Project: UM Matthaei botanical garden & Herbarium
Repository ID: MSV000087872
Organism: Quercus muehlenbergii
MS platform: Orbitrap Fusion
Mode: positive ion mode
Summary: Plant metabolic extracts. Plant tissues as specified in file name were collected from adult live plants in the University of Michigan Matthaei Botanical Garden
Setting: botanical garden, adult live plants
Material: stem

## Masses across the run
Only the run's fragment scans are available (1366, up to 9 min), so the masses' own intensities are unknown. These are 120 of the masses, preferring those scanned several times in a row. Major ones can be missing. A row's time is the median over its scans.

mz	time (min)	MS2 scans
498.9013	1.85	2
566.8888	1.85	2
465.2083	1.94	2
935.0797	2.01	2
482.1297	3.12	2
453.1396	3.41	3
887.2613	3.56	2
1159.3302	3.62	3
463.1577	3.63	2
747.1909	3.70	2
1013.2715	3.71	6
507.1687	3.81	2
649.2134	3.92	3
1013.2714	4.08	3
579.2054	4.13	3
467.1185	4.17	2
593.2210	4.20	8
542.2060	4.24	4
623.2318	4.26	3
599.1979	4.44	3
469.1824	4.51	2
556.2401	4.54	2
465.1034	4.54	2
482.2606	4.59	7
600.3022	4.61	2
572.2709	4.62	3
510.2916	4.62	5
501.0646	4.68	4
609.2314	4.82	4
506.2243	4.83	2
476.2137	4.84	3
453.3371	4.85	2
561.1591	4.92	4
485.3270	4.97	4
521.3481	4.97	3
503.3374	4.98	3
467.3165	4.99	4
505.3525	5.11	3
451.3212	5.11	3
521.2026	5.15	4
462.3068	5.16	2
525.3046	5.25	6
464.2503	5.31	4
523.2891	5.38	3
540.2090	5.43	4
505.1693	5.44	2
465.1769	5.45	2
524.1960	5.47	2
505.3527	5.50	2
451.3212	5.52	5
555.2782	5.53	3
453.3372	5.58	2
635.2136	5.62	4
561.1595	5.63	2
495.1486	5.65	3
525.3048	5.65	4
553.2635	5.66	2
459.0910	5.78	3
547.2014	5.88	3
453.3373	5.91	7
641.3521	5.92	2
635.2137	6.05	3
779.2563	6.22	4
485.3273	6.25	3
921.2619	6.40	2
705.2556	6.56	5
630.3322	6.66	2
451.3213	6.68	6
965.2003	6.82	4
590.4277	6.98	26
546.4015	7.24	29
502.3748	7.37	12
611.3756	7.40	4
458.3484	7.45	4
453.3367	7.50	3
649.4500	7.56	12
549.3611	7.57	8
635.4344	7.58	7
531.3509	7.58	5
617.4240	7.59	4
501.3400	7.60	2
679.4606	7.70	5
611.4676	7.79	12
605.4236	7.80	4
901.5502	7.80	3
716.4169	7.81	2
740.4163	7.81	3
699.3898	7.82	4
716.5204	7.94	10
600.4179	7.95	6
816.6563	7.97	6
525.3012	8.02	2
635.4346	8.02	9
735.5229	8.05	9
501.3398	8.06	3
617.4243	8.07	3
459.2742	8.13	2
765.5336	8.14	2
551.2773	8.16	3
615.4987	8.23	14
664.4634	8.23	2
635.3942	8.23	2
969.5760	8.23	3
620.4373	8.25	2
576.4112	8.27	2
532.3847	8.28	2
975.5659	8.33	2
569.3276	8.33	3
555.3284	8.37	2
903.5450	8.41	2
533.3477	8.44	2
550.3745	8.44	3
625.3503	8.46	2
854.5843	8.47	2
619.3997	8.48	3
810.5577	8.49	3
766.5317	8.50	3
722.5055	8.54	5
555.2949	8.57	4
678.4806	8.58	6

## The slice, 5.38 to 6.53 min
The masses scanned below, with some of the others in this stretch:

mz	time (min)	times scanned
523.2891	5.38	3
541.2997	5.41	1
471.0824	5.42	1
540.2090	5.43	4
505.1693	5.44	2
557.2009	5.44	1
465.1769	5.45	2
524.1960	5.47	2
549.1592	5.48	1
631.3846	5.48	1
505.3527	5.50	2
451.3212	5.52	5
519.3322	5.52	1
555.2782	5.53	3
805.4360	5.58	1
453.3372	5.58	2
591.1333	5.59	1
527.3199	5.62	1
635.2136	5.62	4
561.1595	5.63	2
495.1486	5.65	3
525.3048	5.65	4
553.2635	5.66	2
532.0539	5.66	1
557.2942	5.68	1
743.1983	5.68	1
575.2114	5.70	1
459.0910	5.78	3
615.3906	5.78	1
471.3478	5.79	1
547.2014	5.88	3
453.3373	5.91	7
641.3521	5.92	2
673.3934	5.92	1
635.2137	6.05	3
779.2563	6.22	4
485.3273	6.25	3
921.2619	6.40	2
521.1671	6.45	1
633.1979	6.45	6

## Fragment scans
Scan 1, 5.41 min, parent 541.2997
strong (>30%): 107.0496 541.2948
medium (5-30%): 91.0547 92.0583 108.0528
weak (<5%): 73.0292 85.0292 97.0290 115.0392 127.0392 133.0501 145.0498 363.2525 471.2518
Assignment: Low-mass fragments fit 127.0392 C6H7O3+, 115.0392 C5H7O3+, 107.0496 C7H7O+, 97.0290 C5H5O2+, 91.0547 C7H7+, 85.0292 C4H5O2+, 73.0292 C3H5O2+. Often a marker: 91.0547 (benzyl or tropylium); isomers are possible.

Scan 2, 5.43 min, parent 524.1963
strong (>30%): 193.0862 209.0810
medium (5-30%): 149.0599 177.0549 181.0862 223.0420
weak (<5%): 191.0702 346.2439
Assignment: Ranked ion formulas (unconfirmed): C21H34NO14+ 0.81. Top candidate: [M+NH4]+ of C21H30O14. If C21H34NO14+: peaks explained: 209.0810 C11H13O4+, 193.0862 C11H13O3+, 191.0702 C11H11O3+, 181.0862 C10H13O3+, 177.0549 C10H9O3+, 149.0599 C9H9O2+.

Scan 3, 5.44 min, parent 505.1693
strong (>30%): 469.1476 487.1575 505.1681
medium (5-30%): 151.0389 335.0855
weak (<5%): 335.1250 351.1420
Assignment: Tentative composition C23H30NaO11+.
Annotated peaks:
- 505.1681 = C23H30NaO11+ (precursor)
- 487.1575 = C23H28NaO10+
- 351.1420 = C16H24NaO7+
- 335.1250 = C19H20NaO4+
- 151.0389 = C8H7O3+

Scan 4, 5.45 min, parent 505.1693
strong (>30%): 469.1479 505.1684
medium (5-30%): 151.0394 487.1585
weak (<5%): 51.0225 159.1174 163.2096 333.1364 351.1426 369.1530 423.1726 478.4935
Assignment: Tentative composition C23H30NaO11+.
Annotated peaks:
- 505.1684 = C23H30NaO11+ (precursor)
- 487.1585 = C23H28NaO10+
- 159.1174 = C12H15+
- 151.0394 = C8H7O3+
- 51.0225 = C4H3+

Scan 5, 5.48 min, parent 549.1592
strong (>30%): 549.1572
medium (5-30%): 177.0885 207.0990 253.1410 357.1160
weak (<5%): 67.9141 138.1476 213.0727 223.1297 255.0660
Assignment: Tentative composition C24H30NaO13+. A better scan would help confirm this.
Annotated peaks:
- 549.1572 = C24H30NaO13+ (precursor)
- 357.1160 = C14H22NaO9+
- 255.0660 = C15H11O4+
- 253.1410 = C12H22NaO4+
- 223.1297 = C11H20NaO3+
- 213.0727 = C8H14NaO5+
- 207.0990 = C10H16NaO3+
- 177.0885 = C9H14NaO2+

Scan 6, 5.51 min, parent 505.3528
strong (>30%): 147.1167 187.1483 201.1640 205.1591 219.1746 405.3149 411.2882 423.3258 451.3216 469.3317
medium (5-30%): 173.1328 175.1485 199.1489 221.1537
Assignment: C30H49O6+; most likely C30H48O6 as [M+H]+. No structure assigned. Class: Prenol lipids.
Annotated peaks:
- 469.3317 = C30H45O4+
- 451.3216 = C30H43O3+
- 423.3258 = C29H43O2+
- 411.2882 = C27H39O3+
- 405.3149 = C29H41O+
- 221.1537 = C14H21O2+
- 219.1746 = C15H23O+
- 205.1591 = C14H21O+
- 201.1640 = C15H21+
- 199.1489 = C15H19+
- 187.1483 = C14H19+
- 175.1485 = C13H19+
- 173.1328 = C13H17+
- 147.1167 = C11H15+
Chance of each structure for C30H48O6 [M+H]+:
- Myrianthic acid, CC1CCC2(C(=O)O)CCC3(C)C(=CCC4C5(C)CC(O)C(O)C(C)(CO)C5CCC43C)C2C1(C)O 15%
- Arjungenin, CC1(C)CCC2(C(=O)O)CCC3(C)C(=CCC4C5(C)CC(O)C(O)C(C)(CO)C5CCC43C)C2C1O 10%
- 1,2,3,19-Tetrahydroxyurs-12-en-28-oic acid, CC1CCC2(C(=O)O)CCC3(C)C(=CCC4C5(C)C(O)C(O)C(O)C(C)(C)C5CCC43C)C2C1(C)O 4%
- none of these 71%

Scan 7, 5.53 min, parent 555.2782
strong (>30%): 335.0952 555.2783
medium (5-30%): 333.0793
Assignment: C26H44NaO11+; most likely C26H44O11 as [M+Na]+. No structure assigned.
Annotated peaks:
- 555.2783 = C26H44NaO11+ (precursor)
- 335.0952 = C11H20NaO10+
- 333.0793 = C11H18NaO10+

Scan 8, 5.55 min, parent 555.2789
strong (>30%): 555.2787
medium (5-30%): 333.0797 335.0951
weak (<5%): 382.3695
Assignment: Tentative composition C26H44NaO11+.
Annotated peaks:
- 555.2787 = C26H44NaO11+ (precursor)
- 335.0951 = C11H20NaO10+
- 333.0797 = C11H18NaO10+

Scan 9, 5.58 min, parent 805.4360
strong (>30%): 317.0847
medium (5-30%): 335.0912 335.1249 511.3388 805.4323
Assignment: Tentative composition C41H66NaO14+. Class: Prenol lipids.
Annotated peaks:
- 805.4323 = C41H66NaO14+ (precursor)
- 511.3388 = C30H48NaO5+
- 335.1249 = C19H20NaO4+
- 335.0912 = C20H15O5+
- 317.0847 = C11H18NaO9+

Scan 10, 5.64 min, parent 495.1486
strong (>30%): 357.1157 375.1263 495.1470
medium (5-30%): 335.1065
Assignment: C21H28NaO12+; most likely C21H28O12 as [M+Na]+. No structure assigned. A better scan would help confirm this.
Annotated peaks:
- 495.1470 = C21H28NaO12+ (precursor)
- 375.1263 = C14H24NaO10+
- 357.1157 = C14H22NaO9+

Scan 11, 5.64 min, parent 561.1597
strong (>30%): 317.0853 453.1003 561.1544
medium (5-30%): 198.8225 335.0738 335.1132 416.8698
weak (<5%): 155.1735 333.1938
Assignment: Tentative composition C25H30NaO13+. A better scan would help confirm this.
Annotated peaks:
- 561.1544 = C25H30NaO13+ (precursor)
- 453.1003 = C18H22NaO12+
- 335.1132 = C17H19O7+
- 335.0738 = C14H16NaO8+
- 317.0853 = C11H18NaO9+
Chance of each structure for C25H30O13 [M+Na]+:
- O=C(OCc1ccccc1)c1ccc(OC2OC(COC3OCC(O)C(O)C3O)C(O)C(O)C2O)cc1O 8%
- O=C(OCc1ccccc1)c1c(O)cccc1OC1OC(CO)C(O)C(O)C1OC1OCC(O)(CO)C1O 3%
- none of these 89%

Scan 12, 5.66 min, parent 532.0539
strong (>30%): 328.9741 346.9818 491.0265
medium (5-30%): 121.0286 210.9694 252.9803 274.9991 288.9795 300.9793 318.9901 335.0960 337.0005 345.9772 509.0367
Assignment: Neutral losses: C8H13NO5 to 328.9741.

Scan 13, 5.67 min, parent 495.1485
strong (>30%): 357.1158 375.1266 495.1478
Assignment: Tentative composition C21H28NaO12+. A better scan would help confirm this.
Annotated peaks:
- 495.1478 = C21H28NaO12+ (precursor)
- 375.1266 = C14H24NaO10+
- 357.1158 = C14H22NaO9+

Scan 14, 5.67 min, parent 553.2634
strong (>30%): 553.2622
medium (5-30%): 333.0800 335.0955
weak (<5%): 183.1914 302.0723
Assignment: Tentative composition C26H42NaO11+.
Annotated peaks:
- 553.2622 = C26H42NaO11+ (precursor)
- 335.0955 = C11H20NaO10+
- 333.0800 = C11H18NaO10+

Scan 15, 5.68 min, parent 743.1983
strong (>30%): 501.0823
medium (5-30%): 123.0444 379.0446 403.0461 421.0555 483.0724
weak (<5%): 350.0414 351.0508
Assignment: Ranked ion formulas (unconfirmed): C39H35O15+ 0.53. Top candidate: [M+H]+ of C39H34O15. If C39H35O15+: assigned product ions: 501.0823 C27H17O10+, 483.0724 C27H15O9+, 421.0555 C22H13O9+, 379.0446 C20H11O8+, 351.0508 C19H11O7+, 123.0444 C7H7O2+.

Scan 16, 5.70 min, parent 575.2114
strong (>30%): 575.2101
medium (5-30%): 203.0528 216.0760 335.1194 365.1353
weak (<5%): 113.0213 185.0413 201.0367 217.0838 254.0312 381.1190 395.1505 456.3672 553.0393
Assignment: C27H36NaO12+; most likely C27H36O12 as [M+Na]+. No structure assigned.
Annotated peaks:
- 575.2101 = C27H36NaO12+ (precursor)
- 381.1190 = C18H21O9+
- 365.1353 = C20H22NaO5+
- 335.1194 = C10H23O12+
- 217.0838 = C11H14NaO3+
- 216.0760 = C11H13NaO3+•
- 203.0528 = C6H12NaO6+
- 201.0367 = C6H10NaO6+
- 185.0413 = C6H10NaO5+
- 113.0213 = C3H6NaO3+
Chance of each structure for C27H36O12 [M+Na]+:
- C=CCc1cc(OC)c(OC(CO)C(OC2OC(CO)C(O)C(O)C2O)c2ccc(O)c(OC)c2)c(OC)c1 (in silico) 13%
- COCC=Cc1ccc(OC(CO)C(OC2OC(CO)C(O)C(O)C2O)c2ccc(O)c(OC)c2)c(OC)c1 (in silico) 8%
- none of these 79%

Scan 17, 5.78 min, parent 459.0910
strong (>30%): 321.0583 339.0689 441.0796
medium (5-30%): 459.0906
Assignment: C20H20NaO11+; most likely C20H20O11 as [M+Na]+. No structure assigned.
Annotated peaks:
- 459.0906 = C20H20NaO11+ (precursor)
- 441.0796 = C20H18NaO10+
- 339.0689 = C13H16NaO9+
- 321.0583 = C13H14NaO8+

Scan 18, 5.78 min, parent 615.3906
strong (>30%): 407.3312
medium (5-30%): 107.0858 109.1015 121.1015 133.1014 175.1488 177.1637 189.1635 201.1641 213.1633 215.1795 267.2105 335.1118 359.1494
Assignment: Composition C36H55O8+; not identified further. Class: Prenol lipids.
Annotated peaks:
- 407.3312 = C29H43O+
- 359.1494 = C20H23O6+
- 335.1118 = C17H19O7+
- 267.2105 = C20H27+
- 215.1795 = C16H23+
- 213.1633 = C16H21+
- 201.1641 = C15H21+
- 189.1635 = C14H21+
- 177.1637 = C13H21+
- 175.1488 = C13H19+
- 133.1014 = C10H13+
- 121.1015 = C9H13+
- 109.1015 = C8H13+
- 107.0858 = C8H11+

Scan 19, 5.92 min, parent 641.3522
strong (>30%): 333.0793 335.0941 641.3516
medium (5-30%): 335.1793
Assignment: Tentative composition C31H54NaO12+. Class: Prenol lipids.
Annotated peaks:
- 641.3516 = C31H54NaO12+ (precursor)
- 335.1793 = C26H23+
- 335.0941 = C11H20NaO10+
- 333.0793 = C11H18NaO10+

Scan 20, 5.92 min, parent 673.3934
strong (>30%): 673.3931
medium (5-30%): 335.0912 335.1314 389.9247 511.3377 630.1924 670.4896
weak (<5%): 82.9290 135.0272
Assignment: Tentative composition C38H57O10+. A better scan would help confirm this.

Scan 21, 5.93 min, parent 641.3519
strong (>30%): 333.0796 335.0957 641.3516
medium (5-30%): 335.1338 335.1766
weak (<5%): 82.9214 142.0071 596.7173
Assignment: Tentative composition C31H54NaO12+. A better scan would help confirm this.
Annotated peaks:
- 641.3516 = C31H54NaO12+ (precursor)
- 335.1338 = C14H23O9+
- 335.0957 = C11H20NaO10+
- 333.0796 = C11H18NaO10+

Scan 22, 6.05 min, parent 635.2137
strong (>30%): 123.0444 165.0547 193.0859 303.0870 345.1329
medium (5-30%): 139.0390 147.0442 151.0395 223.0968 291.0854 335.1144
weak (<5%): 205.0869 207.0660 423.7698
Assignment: C34H35O12+; most likely C34H34O12 as [M+H]+. No structure assigned.
Annotated peaks:
- 345.1329 = C19H21O6+
- 335.1144 = C17H19O7+
- 303.0870 = C16H15O6+
- 291.0854 = C15H15O6+
- 223.0968 = C12H15O4+
- 207.0660 = C11H11O4+
- 205.0869 = C12H13O3+
- 193.0859 = C11H13O3+
- 165.0547 = C9H9O3+
- 151.0395 = C8H7O3+
- 147.0442 = C9H7O2+
- 139.0390 = C7H7O3+
- 123.0444 = C7H7O2+

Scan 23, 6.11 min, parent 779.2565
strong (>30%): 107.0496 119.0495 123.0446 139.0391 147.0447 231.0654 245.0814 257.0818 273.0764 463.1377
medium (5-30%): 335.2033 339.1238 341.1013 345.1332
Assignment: Tentative composition C40H43O16+.
Annotated peaks:
- 463.1377 = C26H23O8+
- 345.1332 = C19H21O6+
- 341.1013 = C19H17O6+
- 339.1238 = C20H19O5+
- 273.0764 = C15H13O5+
- 257.0818 = C15H13O4+
- 245.0814 = C14H13O4+
- 231.0654 = C13H11O4+
- 147.0447 = C9H7O2+
- 139.0391 = C7H7O3+
- 123.0446 = C7H7O2+
- 119.0495 = C8H7O+
- 107.0496 = C7H7O+

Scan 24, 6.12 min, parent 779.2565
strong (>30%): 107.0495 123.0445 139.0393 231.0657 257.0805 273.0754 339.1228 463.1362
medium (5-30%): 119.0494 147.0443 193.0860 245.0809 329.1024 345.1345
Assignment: Tentative composition C40H43O16+.
Annotated peaks:
- 345.1345 = C19H21O6+
- 339.1228 = C20H19O5+
- 329.1024 = C18H17O6+
- 273.0754 = C15H13O5+
- 257.0805 = C15H13O4+
- 245.0809 = C14H13O4+
- 231.0657 = C13H11O4+
- 193.0860 = C11H13O3+
- 147.0443 = C9H7O2+
- 139.0393 = C7H7O3+
- 123.0445 = C7H7O2+
- 119.0494 = C8H7O+
- 107.0495 = C7H7O+

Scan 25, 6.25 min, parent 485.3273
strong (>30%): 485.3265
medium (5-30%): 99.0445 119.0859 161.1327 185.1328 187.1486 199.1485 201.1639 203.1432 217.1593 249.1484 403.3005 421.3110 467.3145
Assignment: Level 3: related to the [M+H]+ ion of a known compound, C=C(C)C1CCC2(C(=O)O)CCC3(C)C(CCC4C5(C)CCC(=O)C(C)(C)C5C(O)CC43C)C12, with +O -H2 (+13.9793 Da). Ion C30H45O5+, neutral C30H44O5. Treat the relationship as a lead only.
Annotated peaks:
- 485.3265 = C30H45O5+ (precursor)
- 467.3145 = C30H43O4+
- 421.3110 = C29H41O2+
- 403.3005 = C29H39O+
- 217.1593 = C15H21O+
- 203.1432 = C14H19O+
- 201.1639 = C15H21+
- 199.1485 = C15H19+
- 187.1486 = C14H19+
- 185.1328 = C14H17+
- 161.1327 = C12H17+
- 119.0859 = C9H11+

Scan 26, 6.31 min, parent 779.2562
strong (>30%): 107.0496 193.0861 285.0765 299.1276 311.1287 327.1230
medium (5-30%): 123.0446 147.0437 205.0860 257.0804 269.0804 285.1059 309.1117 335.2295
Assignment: Low-mass fragments fit 123.0446 C7H7O2+, 107.0496 C7H7O+.

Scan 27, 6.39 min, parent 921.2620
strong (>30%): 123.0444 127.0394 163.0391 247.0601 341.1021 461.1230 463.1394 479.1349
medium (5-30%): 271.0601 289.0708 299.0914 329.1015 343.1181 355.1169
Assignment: Tentative composition C49H45O18+.
Annotated peaks:
- 479.1349 = C26H23O9+
- 463.1394 = C26H23O8+
- 461.1230 = C26H21O8+
- 355.1169 = C20H19O6+
- 343.1181 = C19H19O6+
- 341.1021 = C19H17O6+
- 329.1015 = C18H17O6+
- 299.0914 = C17H15O5+
- 289.0708 = C15H13O6+
- 271.0601 = C15H11O5+
- 247.0601 = C13H11O5+
- 163.0391 = C9H7O3+
- 127.0394 = C6H7O3+
- 123.0444 = C7H7O2+

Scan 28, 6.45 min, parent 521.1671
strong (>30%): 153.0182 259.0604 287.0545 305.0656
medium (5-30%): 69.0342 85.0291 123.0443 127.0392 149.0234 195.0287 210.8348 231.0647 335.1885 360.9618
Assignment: C25H29O12+; most likely C25H28O12 as [M+H]+. No structure assigned. Class: Flavonoids.
Annotated peaks:
- 305.0656 = C15H13O7+
- 287.0545 = C15H11O6+
- 259.0604 = C14H11O5+
- 231.0647 = C13H11O4+
- 195.0287 = C9H7O5+
- 153.0182 = C7H5O4+
- 149.0234 = C8H5O3+
- 127.0392 = C6H7O3+
- 123.0443 = C7H7O2+
- 85.0291 = C4H5O2+
- 69.0342 = C4H5O+

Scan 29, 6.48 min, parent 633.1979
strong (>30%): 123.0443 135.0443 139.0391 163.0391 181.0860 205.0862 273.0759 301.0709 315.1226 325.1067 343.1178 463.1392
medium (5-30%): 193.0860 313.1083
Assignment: C34H33O12+; most likely C34H32O12 as [M+H]+. No structure assigned.
Annotated peaks:
- 463.1392 = C26H23O8+
- 343.1178 = C19H19O6+
- 325.1067 = C19H17O5+
- 315.1226 = C18H19O5+
- 313.1083 = C18H17O5+
- 301.0709 = C16H13O6+
- 273.0759 = C15H13O5+
- 205.0862 = C12H13O3+
- 193.0860 = C11H13O3+
- 181.0860 = C10H13O3+
- 163.0391 = C9H7O3+
- 139.0391 = C7H7O3+
- 135.0443 = C8H7O2+
- 123.0443 = C7H7O2+

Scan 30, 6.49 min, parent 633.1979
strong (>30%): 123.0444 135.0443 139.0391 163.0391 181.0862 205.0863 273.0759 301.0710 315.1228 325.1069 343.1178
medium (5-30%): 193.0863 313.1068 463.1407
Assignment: C34H33O12+; most likely C34H32O12 as [M+H]+. No structure assigned.
Annotated peaks:
- 463.1407 = C26H23O8+
- 343.1178 = C19H19O6+
- 325.1069 = C19H17O5+
- 315.1228 = C18H19O5+
- 313.1068 = C18H17O5+
- 301.0710 = C16H13O6+
- 273.0759 = C15H13O5+
- 205.0863 = C12H13O3+
- 193.0863 = C11H13O3+
- 181.0862 = C10H13O3+
- 163.0391 = C9H7O3+
- 139.0391 = C7H7O3+
- 135.0443 = C8H7O2+
- 123.0444 = C7H7O2+

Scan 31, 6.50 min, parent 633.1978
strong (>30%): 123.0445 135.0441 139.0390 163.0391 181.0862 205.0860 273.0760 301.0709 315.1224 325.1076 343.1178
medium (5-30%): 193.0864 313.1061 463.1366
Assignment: C34H33O12+; most likely C34H32O12 as [M+H]+. No structure assigned.
Annotated peaks:
- 343.1178 = C19H19O6+
- 325.1076 = C19H17O5+
- 315.1224 = C18H19O5+
- 313.1061 = C18H17O5+
- 301.0709 = C16H13O6+
- 273.0760 = C15H13O5+
- 205.0860 = C12H13O3+
- 193.0864 = C11H13O3+
- 181.0862 = C10H13O3+
- 163.0391 = C9H7O3+
- 139.0390 = C7H7O3+
- 135.0441 = C8H7O2+
- 123.0445 = C7H7O2+

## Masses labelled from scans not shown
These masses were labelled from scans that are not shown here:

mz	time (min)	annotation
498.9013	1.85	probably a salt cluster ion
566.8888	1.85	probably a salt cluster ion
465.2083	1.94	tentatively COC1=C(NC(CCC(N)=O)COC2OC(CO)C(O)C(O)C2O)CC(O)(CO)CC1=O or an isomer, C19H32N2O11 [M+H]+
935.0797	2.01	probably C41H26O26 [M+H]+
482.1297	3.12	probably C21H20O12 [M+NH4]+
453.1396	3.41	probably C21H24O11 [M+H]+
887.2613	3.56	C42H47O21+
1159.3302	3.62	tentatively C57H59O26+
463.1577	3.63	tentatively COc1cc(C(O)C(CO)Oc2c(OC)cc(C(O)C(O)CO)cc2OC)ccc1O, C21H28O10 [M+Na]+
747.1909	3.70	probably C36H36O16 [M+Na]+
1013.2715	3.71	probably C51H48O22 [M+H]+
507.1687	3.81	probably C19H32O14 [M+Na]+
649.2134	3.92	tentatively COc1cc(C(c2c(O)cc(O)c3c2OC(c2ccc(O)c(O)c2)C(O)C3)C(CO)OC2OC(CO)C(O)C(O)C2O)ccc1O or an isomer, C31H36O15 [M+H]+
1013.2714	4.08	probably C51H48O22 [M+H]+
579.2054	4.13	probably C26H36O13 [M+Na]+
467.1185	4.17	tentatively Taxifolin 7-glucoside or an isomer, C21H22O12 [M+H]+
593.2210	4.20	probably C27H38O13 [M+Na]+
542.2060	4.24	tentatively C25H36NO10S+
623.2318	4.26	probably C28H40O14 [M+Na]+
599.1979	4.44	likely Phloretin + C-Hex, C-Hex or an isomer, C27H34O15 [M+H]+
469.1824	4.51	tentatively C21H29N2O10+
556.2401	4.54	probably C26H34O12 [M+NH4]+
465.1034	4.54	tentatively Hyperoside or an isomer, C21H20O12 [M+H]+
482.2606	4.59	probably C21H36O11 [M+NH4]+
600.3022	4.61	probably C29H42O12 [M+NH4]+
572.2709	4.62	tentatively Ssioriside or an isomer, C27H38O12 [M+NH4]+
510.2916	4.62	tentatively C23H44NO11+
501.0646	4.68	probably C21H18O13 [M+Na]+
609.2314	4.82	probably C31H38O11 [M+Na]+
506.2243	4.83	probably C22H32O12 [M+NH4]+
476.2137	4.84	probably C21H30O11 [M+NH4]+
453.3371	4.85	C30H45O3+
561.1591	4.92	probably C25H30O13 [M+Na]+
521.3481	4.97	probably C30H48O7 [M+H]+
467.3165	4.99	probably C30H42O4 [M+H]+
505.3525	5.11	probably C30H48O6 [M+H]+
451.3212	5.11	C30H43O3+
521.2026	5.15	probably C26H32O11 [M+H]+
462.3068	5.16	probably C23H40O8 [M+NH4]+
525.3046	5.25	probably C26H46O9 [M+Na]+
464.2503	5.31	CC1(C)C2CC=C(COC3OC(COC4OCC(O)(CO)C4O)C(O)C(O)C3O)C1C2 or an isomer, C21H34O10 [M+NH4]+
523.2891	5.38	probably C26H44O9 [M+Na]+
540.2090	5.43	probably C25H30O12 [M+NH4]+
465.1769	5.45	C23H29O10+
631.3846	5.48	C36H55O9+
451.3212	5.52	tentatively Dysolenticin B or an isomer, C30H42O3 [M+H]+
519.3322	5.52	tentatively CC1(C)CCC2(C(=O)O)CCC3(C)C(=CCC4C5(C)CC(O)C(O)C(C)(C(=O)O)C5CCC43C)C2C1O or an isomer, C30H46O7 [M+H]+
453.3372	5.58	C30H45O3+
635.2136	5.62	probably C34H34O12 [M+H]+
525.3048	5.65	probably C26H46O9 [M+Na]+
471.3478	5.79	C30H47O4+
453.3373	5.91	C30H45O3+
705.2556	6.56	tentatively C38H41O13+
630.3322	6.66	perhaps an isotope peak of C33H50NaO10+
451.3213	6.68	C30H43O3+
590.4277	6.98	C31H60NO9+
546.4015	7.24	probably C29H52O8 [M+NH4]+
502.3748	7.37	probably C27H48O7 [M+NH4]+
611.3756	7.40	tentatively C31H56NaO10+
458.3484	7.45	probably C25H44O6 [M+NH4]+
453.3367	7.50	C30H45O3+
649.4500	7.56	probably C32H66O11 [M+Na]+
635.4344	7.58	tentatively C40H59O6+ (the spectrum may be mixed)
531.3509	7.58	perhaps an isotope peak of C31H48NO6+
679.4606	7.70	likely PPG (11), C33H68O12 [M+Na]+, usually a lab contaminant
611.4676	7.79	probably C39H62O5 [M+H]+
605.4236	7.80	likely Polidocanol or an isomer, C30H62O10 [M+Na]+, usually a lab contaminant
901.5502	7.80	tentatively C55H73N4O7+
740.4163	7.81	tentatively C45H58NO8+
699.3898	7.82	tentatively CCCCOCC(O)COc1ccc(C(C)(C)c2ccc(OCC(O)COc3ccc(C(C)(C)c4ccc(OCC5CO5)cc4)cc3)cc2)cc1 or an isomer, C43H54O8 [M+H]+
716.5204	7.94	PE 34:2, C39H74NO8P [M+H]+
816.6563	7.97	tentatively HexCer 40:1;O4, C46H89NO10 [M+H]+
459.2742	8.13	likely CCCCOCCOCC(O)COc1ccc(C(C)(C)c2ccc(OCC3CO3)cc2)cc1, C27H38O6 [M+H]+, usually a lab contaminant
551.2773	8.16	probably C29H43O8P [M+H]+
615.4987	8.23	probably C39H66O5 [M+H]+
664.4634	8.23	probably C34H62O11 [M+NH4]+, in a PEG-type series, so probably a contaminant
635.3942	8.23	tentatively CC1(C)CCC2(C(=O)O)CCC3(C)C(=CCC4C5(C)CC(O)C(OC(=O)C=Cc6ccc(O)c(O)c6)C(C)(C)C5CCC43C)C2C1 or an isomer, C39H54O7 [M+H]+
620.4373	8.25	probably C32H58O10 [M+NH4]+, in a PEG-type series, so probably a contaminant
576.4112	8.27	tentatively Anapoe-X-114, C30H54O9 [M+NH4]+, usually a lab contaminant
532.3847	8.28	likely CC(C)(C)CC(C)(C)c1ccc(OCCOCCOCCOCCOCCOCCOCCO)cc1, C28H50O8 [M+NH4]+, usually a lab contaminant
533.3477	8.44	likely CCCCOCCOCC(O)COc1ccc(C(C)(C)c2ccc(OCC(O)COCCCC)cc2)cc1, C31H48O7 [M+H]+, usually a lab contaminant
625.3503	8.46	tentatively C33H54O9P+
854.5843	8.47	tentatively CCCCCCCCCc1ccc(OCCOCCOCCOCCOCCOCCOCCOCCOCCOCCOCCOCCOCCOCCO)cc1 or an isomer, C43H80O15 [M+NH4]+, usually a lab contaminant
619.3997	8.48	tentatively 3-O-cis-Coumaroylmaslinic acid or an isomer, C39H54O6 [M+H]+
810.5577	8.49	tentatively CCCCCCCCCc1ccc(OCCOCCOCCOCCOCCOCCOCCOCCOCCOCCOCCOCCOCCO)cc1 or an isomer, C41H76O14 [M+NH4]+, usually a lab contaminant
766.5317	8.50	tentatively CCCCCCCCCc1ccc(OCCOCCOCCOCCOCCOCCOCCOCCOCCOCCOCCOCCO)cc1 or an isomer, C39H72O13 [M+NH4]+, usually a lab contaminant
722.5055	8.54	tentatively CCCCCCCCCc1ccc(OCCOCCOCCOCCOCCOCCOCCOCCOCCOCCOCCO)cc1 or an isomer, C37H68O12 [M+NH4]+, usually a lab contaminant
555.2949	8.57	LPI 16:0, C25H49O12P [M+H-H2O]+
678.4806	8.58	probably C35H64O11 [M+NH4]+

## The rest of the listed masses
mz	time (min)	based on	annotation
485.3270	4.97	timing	probably [M+H-2H2O]+ of the molecule that gives 521.3481 (C30H48O7)
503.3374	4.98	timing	probably [M+H-H2O]+ of the molecule that gives 521.3481 (C30H48O7)
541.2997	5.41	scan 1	unknown
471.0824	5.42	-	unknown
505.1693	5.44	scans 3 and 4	tentatively C23H30NaO11+
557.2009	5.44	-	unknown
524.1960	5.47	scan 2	unknown
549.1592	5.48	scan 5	tentatively C24H30NaO13+
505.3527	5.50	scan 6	probably C30H48O6 [M+H]+
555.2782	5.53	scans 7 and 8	probably C26H44O11 [M+Na]+
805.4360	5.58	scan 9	tentatively C41H66NaO14+
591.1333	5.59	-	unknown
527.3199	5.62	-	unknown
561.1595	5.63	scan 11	tentatively C25H30NaO13+
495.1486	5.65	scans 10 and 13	probably C21H28O12 [M+Na]+
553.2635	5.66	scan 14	tentatively C26H42NaO11+
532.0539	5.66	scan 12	unknown
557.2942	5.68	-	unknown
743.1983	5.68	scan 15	unknown
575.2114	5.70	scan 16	probably C27H36O12 [M+Na]+
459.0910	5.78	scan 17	probably C20H20O11 [M+Na]+
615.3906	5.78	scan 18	C36H55O8+
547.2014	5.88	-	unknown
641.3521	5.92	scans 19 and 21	tentatively C31H54NaO12+
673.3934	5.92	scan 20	tentatively C38H57O10+
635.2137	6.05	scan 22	probably C34H34O12 [M+H]+
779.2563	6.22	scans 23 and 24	tentatively C40H43O16+
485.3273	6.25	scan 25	probably C30H44O5 [M+H]+
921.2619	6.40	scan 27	tentatively C49H45O18+
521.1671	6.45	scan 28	probably C25H28O12 [M+H]+
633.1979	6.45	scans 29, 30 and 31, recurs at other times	probably C34H32O12 [M+H]+ (perhaps background, or a peak's tail)
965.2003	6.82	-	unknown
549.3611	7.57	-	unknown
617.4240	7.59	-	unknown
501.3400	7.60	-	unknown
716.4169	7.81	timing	probably [M+NH4]+ of the molecule that gives 699.3898 (C43H54O8)
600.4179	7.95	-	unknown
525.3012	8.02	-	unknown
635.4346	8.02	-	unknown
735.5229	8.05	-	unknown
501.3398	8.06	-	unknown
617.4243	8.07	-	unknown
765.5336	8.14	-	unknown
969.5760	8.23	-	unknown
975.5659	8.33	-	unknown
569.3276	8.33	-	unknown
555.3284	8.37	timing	probably [M+Na]+ of the molecule that gives 533.3477 (C31H48O7), usually a lab contaminant
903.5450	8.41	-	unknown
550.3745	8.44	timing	probably [M+NH4]+ of the molecule that gives 533.3477 (C31H48O7), usually a lab contaminant

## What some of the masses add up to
- At 4.97 min, 3 masses probably come from one molecule, C30H48O7: 521.3481 [M+H]+, 503.3374 [M+H-H2O]+ and 485.3270 [M+H-2H2O]+.
- At 7.82 min, 2 masses probably come from one molecule, tentatively CCCCOCC(O)COc1ccc(C(C)(C)c2ccc(OCC(O)COc3ccc(C(C)(C)c4ccc(OCC5CO5)cc4)cc3)cc2)cc1 or an isomer (C43H54O8): 699.3898 [M+H]+ and 716.4169 [M+NH4]+.
- At 8.44 min, 3 masses probably come from one molecule, likely CCCCOCCOCC(O)COc1ccc(C(C)(C)c2ccc(OCC(O)COCCCC)cc2)cc1 (C31H48O7), usually a lab contaminant: 533.3477 [M+H]+, 555.3284 [M+Na]+ and 550.3745 [M+NH4]+.